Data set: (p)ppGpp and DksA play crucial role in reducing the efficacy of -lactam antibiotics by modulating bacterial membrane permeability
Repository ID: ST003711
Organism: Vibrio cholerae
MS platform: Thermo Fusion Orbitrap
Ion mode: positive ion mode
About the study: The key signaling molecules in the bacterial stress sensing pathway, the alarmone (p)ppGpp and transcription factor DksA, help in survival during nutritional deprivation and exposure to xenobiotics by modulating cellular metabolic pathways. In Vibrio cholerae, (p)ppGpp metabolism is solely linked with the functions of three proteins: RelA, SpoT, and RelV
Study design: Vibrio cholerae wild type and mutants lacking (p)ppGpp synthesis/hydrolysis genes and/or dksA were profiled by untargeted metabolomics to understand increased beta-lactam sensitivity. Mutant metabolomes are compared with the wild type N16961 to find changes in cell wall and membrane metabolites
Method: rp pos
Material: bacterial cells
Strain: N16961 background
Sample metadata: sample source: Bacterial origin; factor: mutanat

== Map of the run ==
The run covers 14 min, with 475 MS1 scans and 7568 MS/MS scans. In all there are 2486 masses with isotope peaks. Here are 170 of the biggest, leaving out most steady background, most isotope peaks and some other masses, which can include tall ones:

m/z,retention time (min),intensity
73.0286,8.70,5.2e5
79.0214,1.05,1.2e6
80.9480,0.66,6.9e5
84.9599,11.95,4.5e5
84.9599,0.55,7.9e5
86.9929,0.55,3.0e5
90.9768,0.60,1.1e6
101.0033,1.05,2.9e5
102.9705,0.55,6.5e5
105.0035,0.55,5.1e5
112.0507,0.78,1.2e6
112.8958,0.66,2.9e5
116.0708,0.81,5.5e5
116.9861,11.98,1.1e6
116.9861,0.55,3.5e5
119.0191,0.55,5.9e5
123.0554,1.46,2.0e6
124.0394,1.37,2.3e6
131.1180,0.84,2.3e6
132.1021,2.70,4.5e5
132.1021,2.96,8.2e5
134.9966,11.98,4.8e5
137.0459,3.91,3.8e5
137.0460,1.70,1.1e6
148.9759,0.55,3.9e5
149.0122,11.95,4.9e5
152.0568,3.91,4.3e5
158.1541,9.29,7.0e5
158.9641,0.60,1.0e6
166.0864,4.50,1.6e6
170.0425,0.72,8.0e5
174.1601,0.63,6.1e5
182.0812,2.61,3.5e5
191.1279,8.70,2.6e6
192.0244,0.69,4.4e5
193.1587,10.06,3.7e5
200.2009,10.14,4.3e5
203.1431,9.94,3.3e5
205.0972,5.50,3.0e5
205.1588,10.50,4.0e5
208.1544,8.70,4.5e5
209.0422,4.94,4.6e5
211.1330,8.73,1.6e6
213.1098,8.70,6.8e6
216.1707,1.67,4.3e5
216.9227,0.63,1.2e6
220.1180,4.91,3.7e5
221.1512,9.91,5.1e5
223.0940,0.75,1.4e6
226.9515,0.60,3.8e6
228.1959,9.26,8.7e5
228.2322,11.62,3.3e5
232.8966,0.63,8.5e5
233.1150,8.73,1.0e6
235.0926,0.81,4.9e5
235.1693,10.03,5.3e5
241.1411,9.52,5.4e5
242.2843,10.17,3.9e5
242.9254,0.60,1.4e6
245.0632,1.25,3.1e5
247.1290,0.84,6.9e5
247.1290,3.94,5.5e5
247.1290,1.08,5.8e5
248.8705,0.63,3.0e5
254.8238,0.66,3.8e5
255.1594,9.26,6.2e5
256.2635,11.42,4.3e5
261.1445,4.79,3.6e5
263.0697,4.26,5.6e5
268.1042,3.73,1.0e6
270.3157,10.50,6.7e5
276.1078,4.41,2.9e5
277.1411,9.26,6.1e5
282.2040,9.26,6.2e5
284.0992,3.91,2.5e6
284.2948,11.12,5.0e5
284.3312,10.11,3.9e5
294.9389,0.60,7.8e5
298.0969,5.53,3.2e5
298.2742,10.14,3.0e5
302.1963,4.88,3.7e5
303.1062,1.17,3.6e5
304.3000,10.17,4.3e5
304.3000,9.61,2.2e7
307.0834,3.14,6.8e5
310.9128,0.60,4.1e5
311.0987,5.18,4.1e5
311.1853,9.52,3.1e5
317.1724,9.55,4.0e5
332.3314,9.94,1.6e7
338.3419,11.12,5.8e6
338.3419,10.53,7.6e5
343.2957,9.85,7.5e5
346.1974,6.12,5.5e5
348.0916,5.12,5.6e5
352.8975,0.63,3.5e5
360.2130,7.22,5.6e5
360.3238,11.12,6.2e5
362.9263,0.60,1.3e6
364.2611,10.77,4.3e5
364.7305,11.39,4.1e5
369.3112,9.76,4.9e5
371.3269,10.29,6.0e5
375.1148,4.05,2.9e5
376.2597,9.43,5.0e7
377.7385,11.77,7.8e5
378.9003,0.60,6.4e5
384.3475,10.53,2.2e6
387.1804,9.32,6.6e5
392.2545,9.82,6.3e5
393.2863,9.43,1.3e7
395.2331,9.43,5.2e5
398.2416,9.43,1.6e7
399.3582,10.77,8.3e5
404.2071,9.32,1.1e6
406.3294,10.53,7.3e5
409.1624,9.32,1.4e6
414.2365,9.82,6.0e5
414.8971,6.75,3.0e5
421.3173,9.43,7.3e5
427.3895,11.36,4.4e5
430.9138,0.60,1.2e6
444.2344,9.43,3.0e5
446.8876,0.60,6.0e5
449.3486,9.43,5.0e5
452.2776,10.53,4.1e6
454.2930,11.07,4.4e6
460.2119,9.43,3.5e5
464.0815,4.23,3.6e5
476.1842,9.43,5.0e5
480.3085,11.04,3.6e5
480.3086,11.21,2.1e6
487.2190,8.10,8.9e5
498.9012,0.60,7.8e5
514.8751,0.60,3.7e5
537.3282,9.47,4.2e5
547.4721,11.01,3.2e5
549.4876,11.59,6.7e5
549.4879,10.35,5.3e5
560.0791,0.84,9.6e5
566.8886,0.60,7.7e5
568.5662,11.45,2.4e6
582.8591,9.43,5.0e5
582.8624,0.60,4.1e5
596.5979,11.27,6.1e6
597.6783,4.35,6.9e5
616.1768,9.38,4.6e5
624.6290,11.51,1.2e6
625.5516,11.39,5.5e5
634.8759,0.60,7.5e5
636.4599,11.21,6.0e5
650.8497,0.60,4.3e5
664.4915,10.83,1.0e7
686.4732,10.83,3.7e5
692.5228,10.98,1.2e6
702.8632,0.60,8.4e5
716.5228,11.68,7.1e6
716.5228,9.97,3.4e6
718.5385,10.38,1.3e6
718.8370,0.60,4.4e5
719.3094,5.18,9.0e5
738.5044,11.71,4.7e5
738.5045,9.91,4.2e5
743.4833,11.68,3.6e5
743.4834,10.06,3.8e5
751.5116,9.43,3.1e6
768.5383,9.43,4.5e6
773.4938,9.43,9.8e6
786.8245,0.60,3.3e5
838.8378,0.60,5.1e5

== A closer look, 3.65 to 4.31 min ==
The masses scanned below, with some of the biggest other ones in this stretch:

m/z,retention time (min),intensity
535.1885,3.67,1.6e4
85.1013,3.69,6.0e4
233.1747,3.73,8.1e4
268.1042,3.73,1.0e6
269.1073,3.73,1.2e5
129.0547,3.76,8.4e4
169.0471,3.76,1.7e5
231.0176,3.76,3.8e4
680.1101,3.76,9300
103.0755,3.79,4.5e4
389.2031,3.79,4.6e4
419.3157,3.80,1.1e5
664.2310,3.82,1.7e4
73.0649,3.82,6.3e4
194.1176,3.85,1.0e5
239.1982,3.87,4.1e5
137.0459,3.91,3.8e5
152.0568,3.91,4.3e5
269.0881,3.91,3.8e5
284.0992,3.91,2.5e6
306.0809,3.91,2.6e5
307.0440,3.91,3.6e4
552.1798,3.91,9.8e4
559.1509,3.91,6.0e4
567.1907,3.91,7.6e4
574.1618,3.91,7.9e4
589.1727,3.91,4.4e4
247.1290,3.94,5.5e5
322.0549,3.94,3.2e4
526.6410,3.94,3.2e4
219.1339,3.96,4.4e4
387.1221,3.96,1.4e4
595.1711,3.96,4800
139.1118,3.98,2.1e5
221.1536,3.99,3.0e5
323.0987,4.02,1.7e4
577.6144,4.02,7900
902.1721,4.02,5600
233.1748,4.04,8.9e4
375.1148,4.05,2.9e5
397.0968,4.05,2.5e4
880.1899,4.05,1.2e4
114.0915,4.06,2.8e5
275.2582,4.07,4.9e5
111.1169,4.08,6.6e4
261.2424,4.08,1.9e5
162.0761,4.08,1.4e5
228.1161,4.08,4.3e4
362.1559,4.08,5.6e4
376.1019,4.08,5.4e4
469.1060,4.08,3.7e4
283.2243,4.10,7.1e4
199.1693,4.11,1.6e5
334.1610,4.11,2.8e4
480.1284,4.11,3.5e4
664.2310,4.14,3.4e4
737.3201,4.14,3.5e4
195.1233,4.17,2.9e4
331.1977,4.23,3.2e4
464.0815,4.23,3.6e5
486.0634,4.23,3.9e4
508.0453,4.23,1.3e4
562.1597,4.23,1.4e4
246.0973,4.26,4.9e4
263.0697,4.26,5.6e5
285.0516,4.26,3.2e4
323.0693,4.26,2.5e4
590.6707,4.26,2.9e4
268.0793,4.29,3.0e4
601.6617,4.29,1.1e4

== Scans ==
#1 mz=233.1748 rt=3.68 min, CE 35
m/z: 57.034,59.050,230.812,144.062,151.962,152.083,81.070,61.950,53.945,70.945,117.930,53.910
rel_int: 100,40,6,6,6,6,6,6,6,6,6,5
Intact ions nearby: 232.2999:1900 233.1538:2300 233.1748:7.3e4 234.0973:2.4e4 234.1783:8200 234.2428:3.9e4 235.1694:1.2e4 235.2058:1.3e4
Composition C12H25O4+; not identified further. This scan alone may not settle the call.
Peak formulas, by exact mass:
57.034 C3H5O+ loss of C9H20O3
59.050 C3H7O+ loss of C9H18O3
81.070 C6H9+

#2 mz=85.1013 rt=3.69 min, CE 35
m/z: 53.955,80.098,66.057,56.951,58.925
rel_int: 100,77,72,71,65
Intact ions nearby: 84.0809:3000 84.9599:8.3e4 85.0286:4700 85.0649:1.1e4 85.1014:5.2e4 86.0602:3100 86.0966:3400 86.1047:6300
Best ion formula, uncertain: C6H13+. Some main peaks are unassigned, so the spectrum may be mixed. The spectrum may be mixed.

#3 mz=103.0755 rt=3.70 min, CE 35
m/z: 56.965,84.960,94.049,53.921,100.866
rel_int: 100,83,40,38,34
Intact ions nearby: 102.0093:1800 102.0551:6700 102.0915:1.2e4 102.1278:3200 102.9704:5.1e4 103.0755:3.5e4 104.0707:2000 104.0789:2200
Best ion formula, uncertain: C5H11O2+. Some main peaks are unassigned, so the spectrum may be mixed. The spectrum may be mixed.

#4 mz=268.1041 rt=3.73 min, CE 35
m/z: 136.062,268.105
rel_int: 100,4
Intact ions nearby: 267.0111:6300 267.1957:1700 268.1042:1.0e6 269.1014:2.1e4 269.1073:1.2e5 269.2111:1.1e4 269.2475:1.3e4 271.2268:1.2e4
C10H14N5O4+; most likely C10H13N5O4 as [M+H]+. No structure assigned. This scan alone may not settle the call.
Possible structures for C10H13N5O4 [M+H]+ (probability):
Adenosine, Nc1ncnc2c1ncn2C1OC(CO)C(O)C1O, p=0.31
2-(hydroxymethyl)-5-(2-imino-1H-purin-9-yl)oxolane-3,4-diol, N=c1nc2c(c[nH]1)ncn2C1OC(CO)C(O)C1O, p=0.04
not listed, p=0.65
Peak formulas, by exact mass:
136.062 C5H6N5+ loss of C5H8O4
268.105 C10H14N5O4+ (precursor)

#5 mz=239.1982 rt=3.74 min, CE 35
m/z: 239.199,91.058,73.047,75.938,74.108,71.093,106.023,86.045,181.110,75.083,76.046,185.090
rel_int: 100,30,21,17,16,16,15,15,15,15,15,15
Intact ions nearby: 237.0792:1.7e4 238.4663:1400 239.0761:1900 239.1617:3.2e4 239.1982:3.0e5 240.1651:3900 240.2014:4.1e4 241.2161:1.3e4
Reads as siloxane background ion. This scan alone may not settle the call.

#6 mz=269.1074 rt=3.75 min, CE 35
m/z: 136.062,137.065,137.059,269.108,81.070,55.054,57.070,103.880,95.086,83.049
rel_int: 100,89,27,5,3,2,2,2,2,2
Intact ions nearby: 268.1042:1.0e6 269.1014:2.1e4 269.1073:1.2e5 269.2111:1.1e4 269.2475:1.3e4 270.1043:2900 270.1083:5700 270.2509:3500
Composition C10H14N5O4+; not identified further. The selected precursor is its M+1 isotope peak.

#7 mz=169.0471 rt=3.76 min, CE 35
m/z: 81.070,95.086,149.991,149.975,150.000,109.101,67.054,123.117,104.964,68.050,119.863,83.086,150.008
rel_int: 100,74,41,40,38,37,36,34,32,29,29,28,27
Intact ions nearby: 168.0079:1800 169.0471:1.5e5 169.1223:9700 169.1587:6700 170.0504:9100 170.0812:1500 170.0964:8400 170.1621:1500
Composition C6H10NaO4+; not identified further. This scan alone may not settle the call. Some main peaks are unassigned, so the spectrum may be mixed.

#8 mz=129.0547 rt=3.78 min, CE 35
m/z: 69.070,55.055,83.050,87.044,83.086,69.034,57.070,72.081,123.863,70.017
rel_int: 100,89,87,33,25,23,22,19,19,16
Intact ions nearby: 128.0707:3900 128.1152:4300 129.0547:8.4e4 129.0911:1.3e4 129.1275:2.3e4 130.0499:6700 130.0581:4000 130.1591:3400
Composition C6H9O3+; not identified further.
Peak formulas, by exact mass:
55.055 C4H7+ loss of C2H2O3
57.070 C4H9+ loss of C2O3
69.034 C4H5O+ loss of C2H4O2
83.050 C5H7O+ loss of CH2O2
87.044 C4H7O2+ loss of C2H2O

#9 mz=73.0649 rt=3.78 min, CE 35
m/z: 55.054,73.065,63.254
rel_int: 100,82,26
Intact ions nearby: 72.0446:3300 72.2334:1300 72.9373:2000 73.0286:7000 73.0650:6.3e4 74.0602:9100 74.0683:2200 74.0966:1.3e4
C4H9O+; most likely C4H8O as [M+H]+. No structure assigned. This scan alone may not settle the call.
Possible structures for C4H8O [M+H]+ (probability):
Butanone, CCC(C)=O, p=0.42
2-methylpropanal, CC(C)C=O, p=0.10
not listed, p=0.48
Peak formulas, by exact mass:
55.054 C4H7+ loss of H2O
73.065 C4H9O+ (precursor)

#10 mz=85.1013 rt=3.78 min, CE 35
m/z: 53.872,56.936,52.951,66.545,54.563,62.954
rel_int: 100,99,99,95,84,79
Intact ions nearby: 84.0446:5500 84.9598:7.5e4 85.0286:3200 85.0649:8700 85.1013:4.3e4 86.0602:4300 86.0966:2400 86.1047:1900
Best ion formula, uncertain: C6H13+. Some main peaks are unassigned, so the spectrum may be mixed. The spectrum may be mixed.

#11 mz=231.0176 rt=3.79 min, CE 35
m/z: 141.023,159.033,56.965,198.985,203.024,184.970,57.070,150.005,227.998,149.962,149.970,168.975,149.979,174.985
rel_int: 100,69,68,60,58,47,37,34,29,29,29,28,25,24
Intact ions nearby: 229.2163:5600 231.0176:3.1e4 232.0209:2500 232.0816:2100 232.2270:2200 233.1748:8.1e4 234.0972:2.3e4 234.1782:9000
Mass differences fit CO to 203.024.

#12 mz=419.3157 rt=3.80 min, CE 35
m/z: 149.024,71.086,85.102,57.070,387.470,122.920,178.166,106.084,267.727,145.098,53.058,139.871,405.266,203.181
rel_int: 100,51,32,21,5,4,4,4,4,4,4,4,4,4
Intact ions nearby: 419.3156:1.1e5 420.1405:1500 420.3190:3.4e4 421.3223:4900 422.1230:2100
Candidate ion formulas, none certain: C26H43O4+ 0.83. If right, neutral C26H42O4, [M+H]+. Under C26H43O4+: assigned product ions: 149.024 C8H5O3+, 85.102 C6H13+, 71.086 C5H11+, 57.070 C4H9+.

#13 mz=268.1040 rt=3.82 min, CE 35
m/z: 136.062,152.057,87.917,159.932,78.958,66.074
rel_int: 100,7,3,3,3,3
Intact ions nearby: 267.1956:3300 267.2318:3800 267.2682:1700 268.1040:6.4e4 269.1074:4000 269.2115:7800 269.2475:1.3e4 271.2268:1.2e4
Best ion formula, uncertain: C10H14N5O4+.
Possible structures for C10H13N5O4 [M+H]+ (probability):
2-(hydroxymethyl)-5-(2-imino-1H-purin-9-yl)oxolane-3,4-diol, N=c1nc2c(c[nH]1)ncn2C1OC(CO)C(O)C1O, p=0.11
Adenosine, Nc1ncnc2c1ncn2C1OC(CO)C(O)C1O, p=0.06
2-(6-aminopurin-9-yl)oxane-3,4,5-triol, Nc1ncnc2c1ncn2C1OCC(O)C(O)C1O, p=0.03
not listed, p=0.80
Peak formulas, by exact mass:
136.062 C5H6N5+ loss of C5H8O4
152.057 C5H6N5O+ loss of C5H8O3

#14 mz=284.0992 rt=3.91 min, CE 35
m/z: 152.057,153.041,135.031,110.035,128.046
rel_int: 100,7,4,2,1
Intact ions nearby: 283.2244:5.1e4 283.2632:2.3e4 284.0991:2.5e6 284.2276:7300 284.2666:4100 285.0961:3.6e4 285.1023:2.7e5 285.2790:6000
Composition C10H14N5O5+; not identified further.
Peak formulas, by exact mass:
152.057 C5H6N5O+ loss of C5H8O4
153.041 C5H5N4O2+ loss of C5H9NO3

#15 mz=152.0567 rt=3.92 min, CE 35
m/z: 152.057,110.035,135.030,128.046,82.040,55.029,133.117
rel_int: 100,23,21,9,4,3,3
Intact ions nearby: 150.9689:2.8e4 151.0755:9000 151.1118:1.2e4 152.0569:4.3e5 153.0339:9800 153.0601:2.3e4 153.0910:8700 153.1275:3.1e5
Comes out with scan 14, which has this ion among its fragments, so it may be a piece broken off in the ion source. From this scan alone: Composition C5H6N5O+; not identified further.
Peak formulas, by exact mass:
55.029 C2H3N2+ loss of C3H3N3O
82.040 C3H4N3+ loss of C2H2N2O
110.035 C4H4N3O+ loss of CH2N2
135.030 C5H3N4O+ loss of NH3
152.057 C5H6N5O+ (precursor)

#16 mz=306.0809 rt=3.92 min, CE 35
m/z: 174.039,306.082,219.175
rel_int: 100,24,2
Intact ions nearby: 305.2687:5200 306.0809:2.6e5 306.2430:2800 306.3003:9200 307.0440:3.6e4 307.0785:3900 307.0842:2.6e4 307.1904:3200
Comes out with scan 14, and together they fit one molecule, C10H13N5O5, as [M+H]+ there and [M+Na]+ here. [M+Na]+ of C10H13N5O5; a weak lead is Guanosine, Nc1nc2c(ncn2C2OC(CO)C(O)C2O)c(=O)[nH]1 or something close to it. Likely class: Purine nucleosides.
Possible structures for C10H13N5O5 [M+Na]+ (probability):
Guanosine, Nc1nc2c(ncn2C2OC(CO)C(O)C2O)c(=O)[nH]1, p=0.31
not listed, p=0.69
Peak formulas, by exact mass:
174.039 C5H5N5NaO+ loss of C5H8O4
306.082 C10H13N5NaO5+ (precursor)

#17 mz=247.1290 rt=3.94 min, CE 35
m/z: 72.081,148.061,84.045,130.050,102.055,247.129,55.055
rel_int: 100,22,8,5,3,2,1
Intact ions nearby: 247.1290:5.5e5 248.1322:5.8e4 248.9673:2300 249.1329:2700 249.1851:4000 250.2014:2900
C10H18N2O5, seen as [M+H]+. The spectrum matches Val-Glu, CC(C)C(N)C(=O)NC(CCC(=O)O)C(=O)O (MSI level 2).
Peak formulas, by exact mass:
72.081 C4H10N+ valine immonium
84.045 C4H6NO+ loss of C6H13NO4
102.055 C4H8NO2+ loss of C6H11NO3
130.050 C5H8NO3+ loss of C5H11NO2
148.061 C5H10NO4+ loss of C5H9NO
247.129 C10H19N2O5+ (precursor)

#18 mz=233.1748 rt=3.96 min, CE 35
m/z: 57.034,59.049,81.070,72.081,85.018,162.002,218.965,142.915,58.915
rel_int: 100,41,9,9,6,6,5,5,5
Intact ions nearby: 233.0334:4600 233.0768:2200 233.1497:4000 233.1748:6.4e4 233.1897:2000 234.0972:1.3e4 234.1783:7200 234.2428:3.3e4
Composition C12H25O4+; not identified further.
Possible structures (probability):
C=CCOCC(C)OCC(C)OCC(C)O as [M+H]+, p=0.05
Tetrapropylene glycol, CC(O)COC(C)COC(C)COC(C)CO as [M+H-H2O]+, p=0.05
not listed, p=0.90
Peak formulas, by exact mass:
57.034 C3H5O+ loss of C9H20O3
59.049 C3H7O+ loss of C9H18O3
81.070 C6H9+

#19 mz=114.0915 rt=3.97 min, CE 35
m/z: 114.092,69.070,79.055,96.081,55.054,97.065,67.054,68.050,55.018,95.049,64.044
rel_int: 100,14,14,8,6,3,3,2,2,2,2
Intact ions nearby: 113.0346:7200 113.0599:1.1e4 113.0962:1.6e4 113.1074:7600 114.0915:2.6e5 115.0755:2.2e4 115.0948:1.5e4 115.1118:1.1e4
Composition C6H12NO+; not identified further.
Peak formulas, by exact mass:
55.018 C3H3O+ loss of C3H9N
55.054 C4H7+ loss of C2H5NO
67.054 C5H7+ loss of CH5NO
68.050 C4H6N+ loss of C2H6O
69.070 C5H9+ loss of CH3NO
79.055 C6H7+ loss of H2O + NH3
96.081 C6H10N+ loss of H2O
97.065 C6H9O+ loss of NH3
114.092 C6H12NO+ (precursor)

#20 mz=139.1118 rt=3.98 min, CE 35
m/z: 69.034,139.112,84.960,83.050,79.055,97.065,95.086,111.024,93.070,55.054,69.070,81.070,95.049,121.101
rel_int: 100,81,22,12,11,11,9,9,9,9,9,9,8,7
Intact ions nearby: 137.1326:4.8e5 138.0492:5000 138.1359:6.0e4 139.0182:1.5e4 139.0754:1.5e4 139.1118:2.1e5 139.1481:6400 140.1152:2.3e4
C9H15O+; most likely C9H14O as [M+H]+. No structure assigned.
Possible structures for C9H14O [M+H]+ (probability):
Isophorone, CC1=CC(=O)CC(C)(C)C1, p=0.49
3,4,5-trimethylcyclohex-2-en-1-one, CC1=CC(=O)CC(C)C1C, p=0.09
3,5-dimethylcyclohept-2-en-1-one, CC1=CC(=O)CCC(C)C1, p=0.05
5-ethyl-3-methylcyclohex-2-en-1-one, CCC1CC(=O)C=C(C)C1, p=0.05
not listed, p=0.32
Peak formulas, by exact mass:
55.054 C4H7+ loss of C5H8O
69.034 C4H5O+ loss of C5H10
69.070 C5H9+ loss of C4H6O
79.055 C6H7+ loss of C3H8O
81.070 C6H9+ loss of C3H6O
83.050 C5H7O+ loss of C4H8
93.070 C7H9+ loss of C2H6O
95.049 C6H7O+ loss of C3H8
95.086 C7H11+ loss of C2H4O
97.065 C6H9O+ loss of C3H6
121.101 C9H13+ loss of H2O
139.112 C9H15O+ (precursor)

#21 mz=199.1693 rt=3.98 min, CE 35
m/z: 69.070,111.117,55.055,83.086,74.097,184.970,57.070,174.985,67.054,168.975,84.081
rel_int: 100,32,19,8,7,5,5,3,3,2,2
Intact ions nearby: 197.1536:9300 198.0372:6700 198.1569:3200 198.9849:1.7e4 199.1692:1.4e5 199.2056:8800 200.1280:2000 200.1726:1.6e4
Composition C12H23O2+; not identified further.
Peak formulas, by exact mass:
55.055 C4H7+ loss of C8H16O2
57.070 C4H9+ loss of C8H14O2
69.070 C5H9+ loss of C7H14O2
83.086 C6H11+ loss of C6H12O2
111.117 C8H15+ loss of C4H8O2

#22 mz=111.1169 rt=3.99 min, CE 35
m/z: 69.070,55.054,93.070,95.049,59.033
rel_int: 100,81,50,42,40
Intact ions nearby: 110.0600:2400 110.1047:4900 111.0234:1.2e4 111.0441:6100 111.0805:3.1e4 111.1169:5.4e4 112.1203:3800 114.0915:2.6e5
Composition C8H15+; not identified further.
Peak formulas, by exact mass:
55.054 C4H7+ loss of C4H8
69.070 C5H9+ loss of C3H6

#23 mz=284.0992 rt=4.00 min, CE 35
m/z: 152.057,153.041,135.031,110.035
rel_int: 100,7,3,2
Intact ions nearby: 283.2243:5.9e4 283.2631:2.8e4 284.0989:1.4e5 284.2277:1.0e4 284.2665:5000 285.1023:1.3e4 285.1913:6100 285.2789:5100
Elutes with scan 16, and the two masses fit one molecule, C10H13N5O5, as [M+Na]+ there and [M+H]+ here. The ion is then C10H14N5O5+.
Possible structures for C10H13N5O5 [M+H]+ (probability):
Guanosine, Nc1nc2c(ncn2C2OC(CO)C(O)C2O)c(=O)[nH]1, p=0.43
not listed, p=0.57
Peak formulas, by exact mass:
152.057 C5H6N5O+ loss of C5H8O4
153.041 C5H5N4O2+ loss of C5H9NO3

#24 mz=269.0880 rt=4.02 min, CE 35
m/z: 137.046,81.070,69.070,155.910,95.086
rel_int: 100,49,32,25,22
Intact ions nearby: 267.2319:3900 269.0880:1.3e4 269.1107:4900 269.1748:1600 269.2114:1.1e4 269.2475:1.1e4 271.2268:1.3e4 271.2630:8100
Composition C10H13N4O5+; not identified further.
Possible structures for C10H12N4O5 [M+H]+ (probability):
Inosine, O=c1nc[nH]c2c1ncn2C1OC(CO)C(O)C1O, p=0.34
Allopurinol riboside, OCC1OC(n2ncc3c(O)ncnc32)C(O)C1O, p=0.10
not listed, p=0.56
Peak formulas, by exact mass:
69.070 C5H9+
81.070 C6H9+ loss of C4H4N4O5
95.086 C7H11+ loss of C3H2N4O5
137.046 C5H5N4O+ loss of C5H8O4

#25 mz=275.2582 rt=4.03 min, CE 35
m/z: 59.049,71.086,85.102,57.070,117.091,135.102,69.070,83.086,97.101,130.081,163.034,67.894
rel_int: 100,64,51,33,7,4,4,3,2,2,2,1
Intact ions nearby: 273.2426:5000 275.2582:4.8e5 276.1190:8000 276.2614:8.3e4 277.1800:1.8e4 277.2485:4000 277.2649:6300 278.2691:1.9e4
C16H35O3+; most likely C16H34O3 as [M+H]+. No structure assigned.
Possible structures for C16H34O3 [M+H]+ (probability):
1-(1-decoxypropan-2-yloxy)propan-2-ol, CCCCCCCCCCOCC(C)OCC(C)O, p=0.11
CC(C)CCCC(C)CCOCC(C)OCC(C)O (in silico), p=0.08
not listed, p=0.81
Peak formulas, by exact mass:
57.070 C4H9+
59.049 C3H7O+
71.086 C5H11+
85.102 C6H13+ loss of C10H22O3
117.091 C6H13O2+ loss of C10H22O

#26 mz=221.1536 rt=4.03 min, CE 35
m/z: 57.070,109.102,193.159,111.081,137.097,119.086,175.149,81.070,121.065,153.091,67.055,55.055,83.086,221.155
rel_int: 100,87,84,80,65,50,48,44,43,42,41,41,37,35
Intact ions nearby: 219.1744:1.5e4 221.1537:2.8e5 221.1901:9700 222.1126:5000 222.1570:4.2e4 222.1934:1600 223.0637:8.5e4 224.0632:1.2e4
Composition C14H21O2+; not identified further.
Peak formulas, by exact mass:
55.055 C4H7+ loss of C10H14O2
57.070 C4H9+ loss of C10H12O2
67.055 C5H7+ loss of C9H14O2
81.070 C6H9+ loss of C8H12O2
83.086 C6H11+ loss of C8H10O2
109.102 C8H13+ loss of C6H8O2
111.081 C7H11O+ loss of C7H10O
119.086 C9H11+ loss of C5H10O2
121.065 C8H9O+ loss of C6H12O
137.097 C9H13O+ loss of C5H8O
153.091 C9H13O2+ loss of C5H8
175.149 C13H19+ loss of CH2O2
193.159 C13H21O+ loss of CO
221.155 C14H21O2+ (precursor)

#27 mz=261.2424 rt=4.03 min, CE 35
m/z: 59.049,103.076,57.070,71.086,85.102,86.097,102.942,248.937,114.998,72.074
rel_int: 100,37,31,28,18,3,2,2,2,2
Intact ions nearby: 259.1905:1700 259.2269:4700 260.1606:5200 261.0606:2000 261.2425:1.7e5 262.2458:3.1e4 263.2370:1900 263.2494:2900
C15H33O3+; most likely C15H32O3 as [M+H]+. No structure assigned.
Possible structures for C15H32O3 [M+H]+ (probability):
1-[2-(2-methoxyethoxy)ethoxy]decane, CCCCCCCCCCOCCOCCOC, p=0.45
not listed, p=0.55
Peak formulas, by exact mass:
57.070 C4H9+
59.049 C3H7O+
71.086 C5H11+ loss of C10H22O3
85.102 C6H13+ loss of C9H20O3
103.076 C5H11O2+ loss of C10H22O

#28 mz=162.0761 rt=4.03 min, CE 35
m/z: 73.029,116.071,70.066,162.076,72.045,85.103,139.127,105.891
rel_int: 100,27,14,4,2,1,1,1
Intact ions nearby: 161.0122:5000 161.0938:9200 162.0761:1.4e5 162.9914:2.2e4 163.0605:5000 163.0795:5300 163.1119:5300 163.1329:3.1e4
Composition C6H12NO4+; not identified further.
Peak formulas, by exact mass:
70.066 C4H8N+ loss of C2H4O4
73.029 C3H5O2+ loss of C3H7NO2
116.071 C5H10NO2+ loss of CH2O2
162.076 C6H12NO4+ (precursor)

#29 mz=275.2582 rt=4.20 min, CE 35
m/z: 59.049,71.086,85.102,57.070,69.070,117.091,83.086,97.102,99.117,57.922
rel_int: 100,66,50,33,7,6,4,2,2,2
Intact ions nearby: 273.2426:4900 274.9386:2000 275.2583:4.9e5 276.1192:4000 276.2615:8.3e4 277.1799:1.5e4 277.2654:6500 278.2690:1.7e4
C16H35O3+; most likely C16H34O3 as [M+H]+. No structure assigned.
Possible structures for C16H34O3 [M+H]+ (probability):
1-(1-decoxypropan-2-yloxy)propan-2-ol, CCCCCCCCCCOCC(C)OCC(C)O, p=0.11
CC(C)CCCC(C)CCOCC(C)OCC(C)O (in silico), p=0.08
not listed, p=0.81
Peak formulas, by exact mass:
57.070 C4H9+
59.049 C3H7O+
69.070 C5H9+
71.086 C5H11+
85.102 C6H13+ loss of C10H22O3
117.091 C6H13O2+ loss of C10H22O

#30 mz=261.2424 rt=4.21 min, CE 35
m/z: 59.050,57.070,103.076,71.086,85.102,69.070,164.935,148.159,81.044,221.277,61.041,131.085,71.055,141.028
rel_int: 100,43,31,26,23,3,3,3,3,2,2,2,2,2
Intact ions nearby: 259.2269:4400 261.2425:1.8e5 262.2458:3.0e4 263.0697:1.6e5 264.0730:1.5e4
C15H33O3+; most likely C15H32O3 as [M+H]+. No structure assigned.
Possible structures for C15H32O3 [M+H]+ (probability):
1-[2-(2-methoxyethoxy)ethoxy]decane, CCCCCCCCCCOCCOCCOC, p=0.45
not listed, p=0.55
Peak formulas, by exact mass:
57.070 C4H9+
59.050 C3H7O+
71.086 C5H11+ loss of C10H22O3
85.102 C6H13+ loss of C9H20O3
103.076 C5H11O2+ loss of C10H22O

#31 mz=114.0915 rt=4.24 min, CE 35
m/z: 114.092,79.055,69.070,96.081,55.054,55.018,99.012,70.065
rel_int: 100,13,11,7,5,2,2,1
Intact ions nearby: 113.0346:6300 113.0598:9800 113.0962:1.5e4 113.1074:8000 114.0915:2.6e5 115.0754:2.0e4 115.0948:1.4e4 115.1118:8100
Composition C6H12NO+; not identified further.
Peak formulas, by exact mass:
55.018 C3H3O+ loss of C3H9N
55.054 C4H7+ loss of C2H5NO
69.070 C5H9+ loss of CH3NO
70.065 C4H8N+ loss of C2H4O
79.055 C6H7+ loss of H2O + NH3
96.081 C6H10N+ loss of H2O
114.092 C6H12NO+ (precursor)

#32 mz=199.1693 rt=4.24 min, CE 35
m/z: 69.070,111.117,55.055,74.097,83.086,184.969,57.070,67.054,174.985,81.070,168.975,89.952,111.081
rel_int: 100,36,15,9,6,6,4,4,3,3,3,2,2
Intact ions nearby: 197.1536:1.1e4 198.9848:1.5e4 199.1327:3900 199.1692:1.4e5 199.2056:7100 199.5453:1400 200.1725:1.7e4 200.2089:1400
Composition C12H23O2+; not identified further.
Peak formulas, by exact mass:
55.055 C4H7+ loss of C8H16O2
57.070 C4H9+ loss of C8H14O2
67.054 C5H7+ loss of C7H16O2
69.070 C5H9+ loss of C7H14O2
83.086 C6H11+ loss of C6H12O2
111.117 C8H15+ loss of C4H8O2

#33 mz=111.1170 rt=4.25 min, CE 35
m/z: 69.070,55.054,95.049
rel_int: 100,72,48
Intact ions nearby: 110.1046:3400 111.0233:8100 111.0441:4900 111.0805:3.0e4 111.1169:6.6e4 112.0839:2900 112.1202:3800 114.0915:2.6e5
Composition C8H15+; not identified further.
Peak formulas, by exact mass:
55.054 C4H7+ loss of C4H8
69.070 C5H9+ loss of C3H6

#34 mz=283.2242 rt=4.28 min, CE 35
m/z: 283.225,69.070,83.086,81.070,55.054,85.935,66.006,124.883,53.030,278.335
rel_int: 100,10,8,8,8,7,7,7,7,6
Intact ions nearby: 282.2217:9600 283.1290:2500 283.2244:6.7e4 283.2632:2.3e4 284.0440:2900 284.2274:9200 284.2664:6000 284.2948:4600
C15H32NaO3+; most likely C15H32O3 as [M+Na]+. No structure assigned. Another ion of the same compound would help confirm this.
Peak formulas, by exact mass:
55.054 C4H7+
69.070 C5H9+
81.070 C6H9+
83.086 C6H11+
283.225 C15H32NaO3+ (precursor)

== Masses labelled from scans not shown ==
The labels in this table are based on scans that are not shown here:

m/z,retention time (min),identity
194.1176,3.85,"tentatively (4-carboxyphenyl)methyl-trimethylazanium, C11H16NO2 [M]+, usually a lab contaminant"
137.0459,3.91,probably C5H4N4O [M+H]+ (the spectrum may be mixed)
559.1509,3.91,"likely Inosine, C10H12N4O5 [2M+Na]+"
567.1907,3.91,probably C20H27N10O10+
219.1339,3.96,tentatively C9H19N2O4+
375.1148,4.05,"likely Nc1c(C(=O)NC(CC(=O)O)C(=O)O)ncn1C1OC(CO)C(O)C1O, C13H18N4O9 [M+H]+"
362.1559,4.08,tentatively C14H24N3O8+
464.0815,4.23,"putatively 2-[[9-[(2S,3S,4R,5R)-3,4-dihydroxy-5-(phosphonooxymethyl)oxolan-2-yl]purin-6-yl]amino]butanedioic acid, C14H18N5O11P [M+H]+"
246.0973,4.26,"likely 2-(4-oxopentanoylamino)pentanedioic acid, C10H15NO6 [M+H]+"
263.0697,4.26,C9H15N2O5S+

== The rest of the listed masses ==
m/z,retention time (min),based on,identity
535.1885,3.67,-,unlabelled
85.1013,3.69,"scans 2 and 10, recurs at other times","tentatively C6H13+ (the spectrum may be mixed) (perhaps background, or a peak's tail)"
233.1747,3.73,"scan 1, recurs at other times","probably C12H25O4+ (perhaps background, or a peak's tail)"
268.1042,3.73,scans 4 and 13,probably C10H13N5O4 [M+H]+
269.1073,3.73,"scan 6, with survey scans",probably an isotope peak of 268.1042
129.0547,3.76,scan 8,C6H9O3+
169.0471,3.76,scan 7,probably C6H10NaO4+ (the spectrum may be mixed)
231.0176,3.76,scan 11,unlabelled
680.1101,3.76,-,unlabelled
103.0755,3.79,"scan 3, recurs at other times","tentatively C5H11O2+ (the spectrum may be mixed) (perhaps background, or a peak's tail)"
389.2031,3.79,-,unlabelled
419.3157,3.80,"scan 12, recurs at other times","unlabelled (perhaps background, or a peak's tail)"
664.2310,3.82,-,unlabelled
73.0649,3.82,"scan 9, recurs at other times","probably C4H8O [M+H]+ (perhaps background, or a peak's tail)"
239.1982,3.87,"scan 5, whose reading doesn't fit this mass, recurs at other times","unlabelled (perhaps background, or a peak's tail)"
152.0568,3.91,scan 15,C5H6N5O+
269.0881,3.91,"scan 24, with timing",probably [M+H]+ of the molecule that gives 559.1509 (likely Inosine)
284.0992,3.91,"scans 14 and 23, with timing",probably [M+H]+ of the molecule that gives 306.0809 (tentatively Guanosine or an isomer)
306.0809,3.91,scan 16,"tentatively Guanosine or an isomer, C10H13N5O5 [M+Na]+"
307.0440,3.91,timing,probably [M+K]+ of the molecule that gives 559.1509 (likely Inosine)
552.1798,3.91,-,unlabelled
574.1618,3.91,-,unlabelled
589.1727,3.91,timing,probably [2M+Na]+ of the molecule that gives 306.0809 (tentatively Guanosine or an isomer)
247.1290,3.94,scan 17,"putatively Val-Glu, C10H18N2O5 [M+H]+"
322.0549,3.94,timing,probably [M+K]+ of the molecule that gives 306.0809 (tentatively Guanosine or an isomer)
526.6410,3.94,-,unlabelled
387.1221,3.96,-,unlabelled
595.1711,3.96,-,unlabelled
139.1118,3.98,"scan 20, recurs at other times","probably C9H14O [M+H]+ (perhaps background, or a peak's tail)"
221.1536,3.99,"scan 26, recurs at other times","C14H21O2+ (perhaps background, or a peak's tail)"
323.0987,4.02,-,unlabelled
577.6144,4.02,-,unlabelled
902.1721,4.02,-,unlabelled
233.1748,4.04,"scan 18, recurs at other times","C12H25O4+ (perhaps background, or a peak's tail)"
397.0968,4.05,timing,probably [M+Na]+ of the molecule that gives 375.1148 (C13H18N4O9)
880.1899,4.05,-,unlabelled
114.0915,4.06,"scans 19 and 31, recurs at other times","C6H12NO+ (perhaps background, or a peak's tail)"
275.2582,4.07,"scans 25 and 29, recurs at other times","probably C16H34O3 [M+H]+ (perhaps background, or a peak's tail)"
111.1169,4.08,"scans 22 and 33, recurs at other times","C8H15+ (perhaps background, or a peak's tail)"
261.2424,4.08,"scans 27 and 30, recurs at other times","probably C15H32O3 [M+H]+ (perhaps background, or a peak's tail)"
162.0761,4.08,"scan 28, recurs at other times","C6H12NO4+ (perhaps background, or a peak's tail)"
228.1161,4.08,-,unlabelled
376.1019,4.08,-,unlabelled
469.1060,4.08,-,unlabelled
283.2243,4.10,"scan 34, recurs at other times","probably C15H32O3 [M+Na]+ (perhaps background, or a peak's tail)"
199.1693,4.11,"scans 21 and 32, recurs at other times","C12H23O2+ (perhaps background, or a peak's tail)"
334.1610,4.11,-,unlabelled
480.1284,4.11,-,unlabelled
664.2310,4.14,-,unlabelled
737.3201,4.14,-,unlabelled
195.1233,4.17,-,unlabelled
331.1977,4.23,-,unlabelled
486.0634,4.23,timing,probably [M+Na]+ of the molecule that gives 464.0815 (C14H18N5O11P)
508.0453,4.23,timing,probably [M+2Na-H]+ of the molecule that gives 464.0815 (C14H18N5O11P)
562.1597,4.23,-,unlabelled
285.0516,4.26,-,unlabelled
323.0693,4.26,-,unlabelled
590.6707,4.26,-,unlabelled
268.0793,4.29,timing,probably [M+Na]+ of the molecule that gives 246.0973 (likely 2-(4-oxopentanoylamino)pentanedioic acid)
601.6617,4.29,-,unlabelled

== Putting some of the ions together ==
- At 3.91 min, 3 masses probably come from one molecule, likely Inosine (C10H12N4O5): 559.1509 [2M+Na]+, 269.0881 [M+H]+ and 307.0440 [M+K]+.
- At 3.91 min, 4 masses probably come from one molecule, tentatively Guanosine or an isomer (C10H13N5O5): 306.0809 [M+Na]+, 284.0992 [M+H]+, 322.0549 [M+K]+ and 589.1727 [2M+Na]+.
- At 4.05 min, 2 masses probably come from one molecule, likely Nc1c(C(=O)NC(CC(=O)O)C(=O)O)ncn1C1OC(CO)C(O)C1O (C13H18N4O9): 375.1148 [M+H]+ and 397.0968 [M+Na]+.
- At 4.23 min, 3 masses probably come from one molecule, putatively 2-[[9-[(2S,3S,4R,5R)-3,4-dihydroxy-5-(phosphonooxymethyl)oxolan-2-yl]purin-6-yl]amino]butanedioic acid (C14H18N5O11P): 464.0815 [M+H]+, 486.0634 [M+Na]+ and 508.0453 [M+2Na-H]+.
- At 4.26 min, 2 masses probably come from one molecule, likely 2-(4-oxopentanoylamino)pentanedioic acid (C10H15NO6): 246.0973 [M+H]+ and 268.0793 [M+Na]+.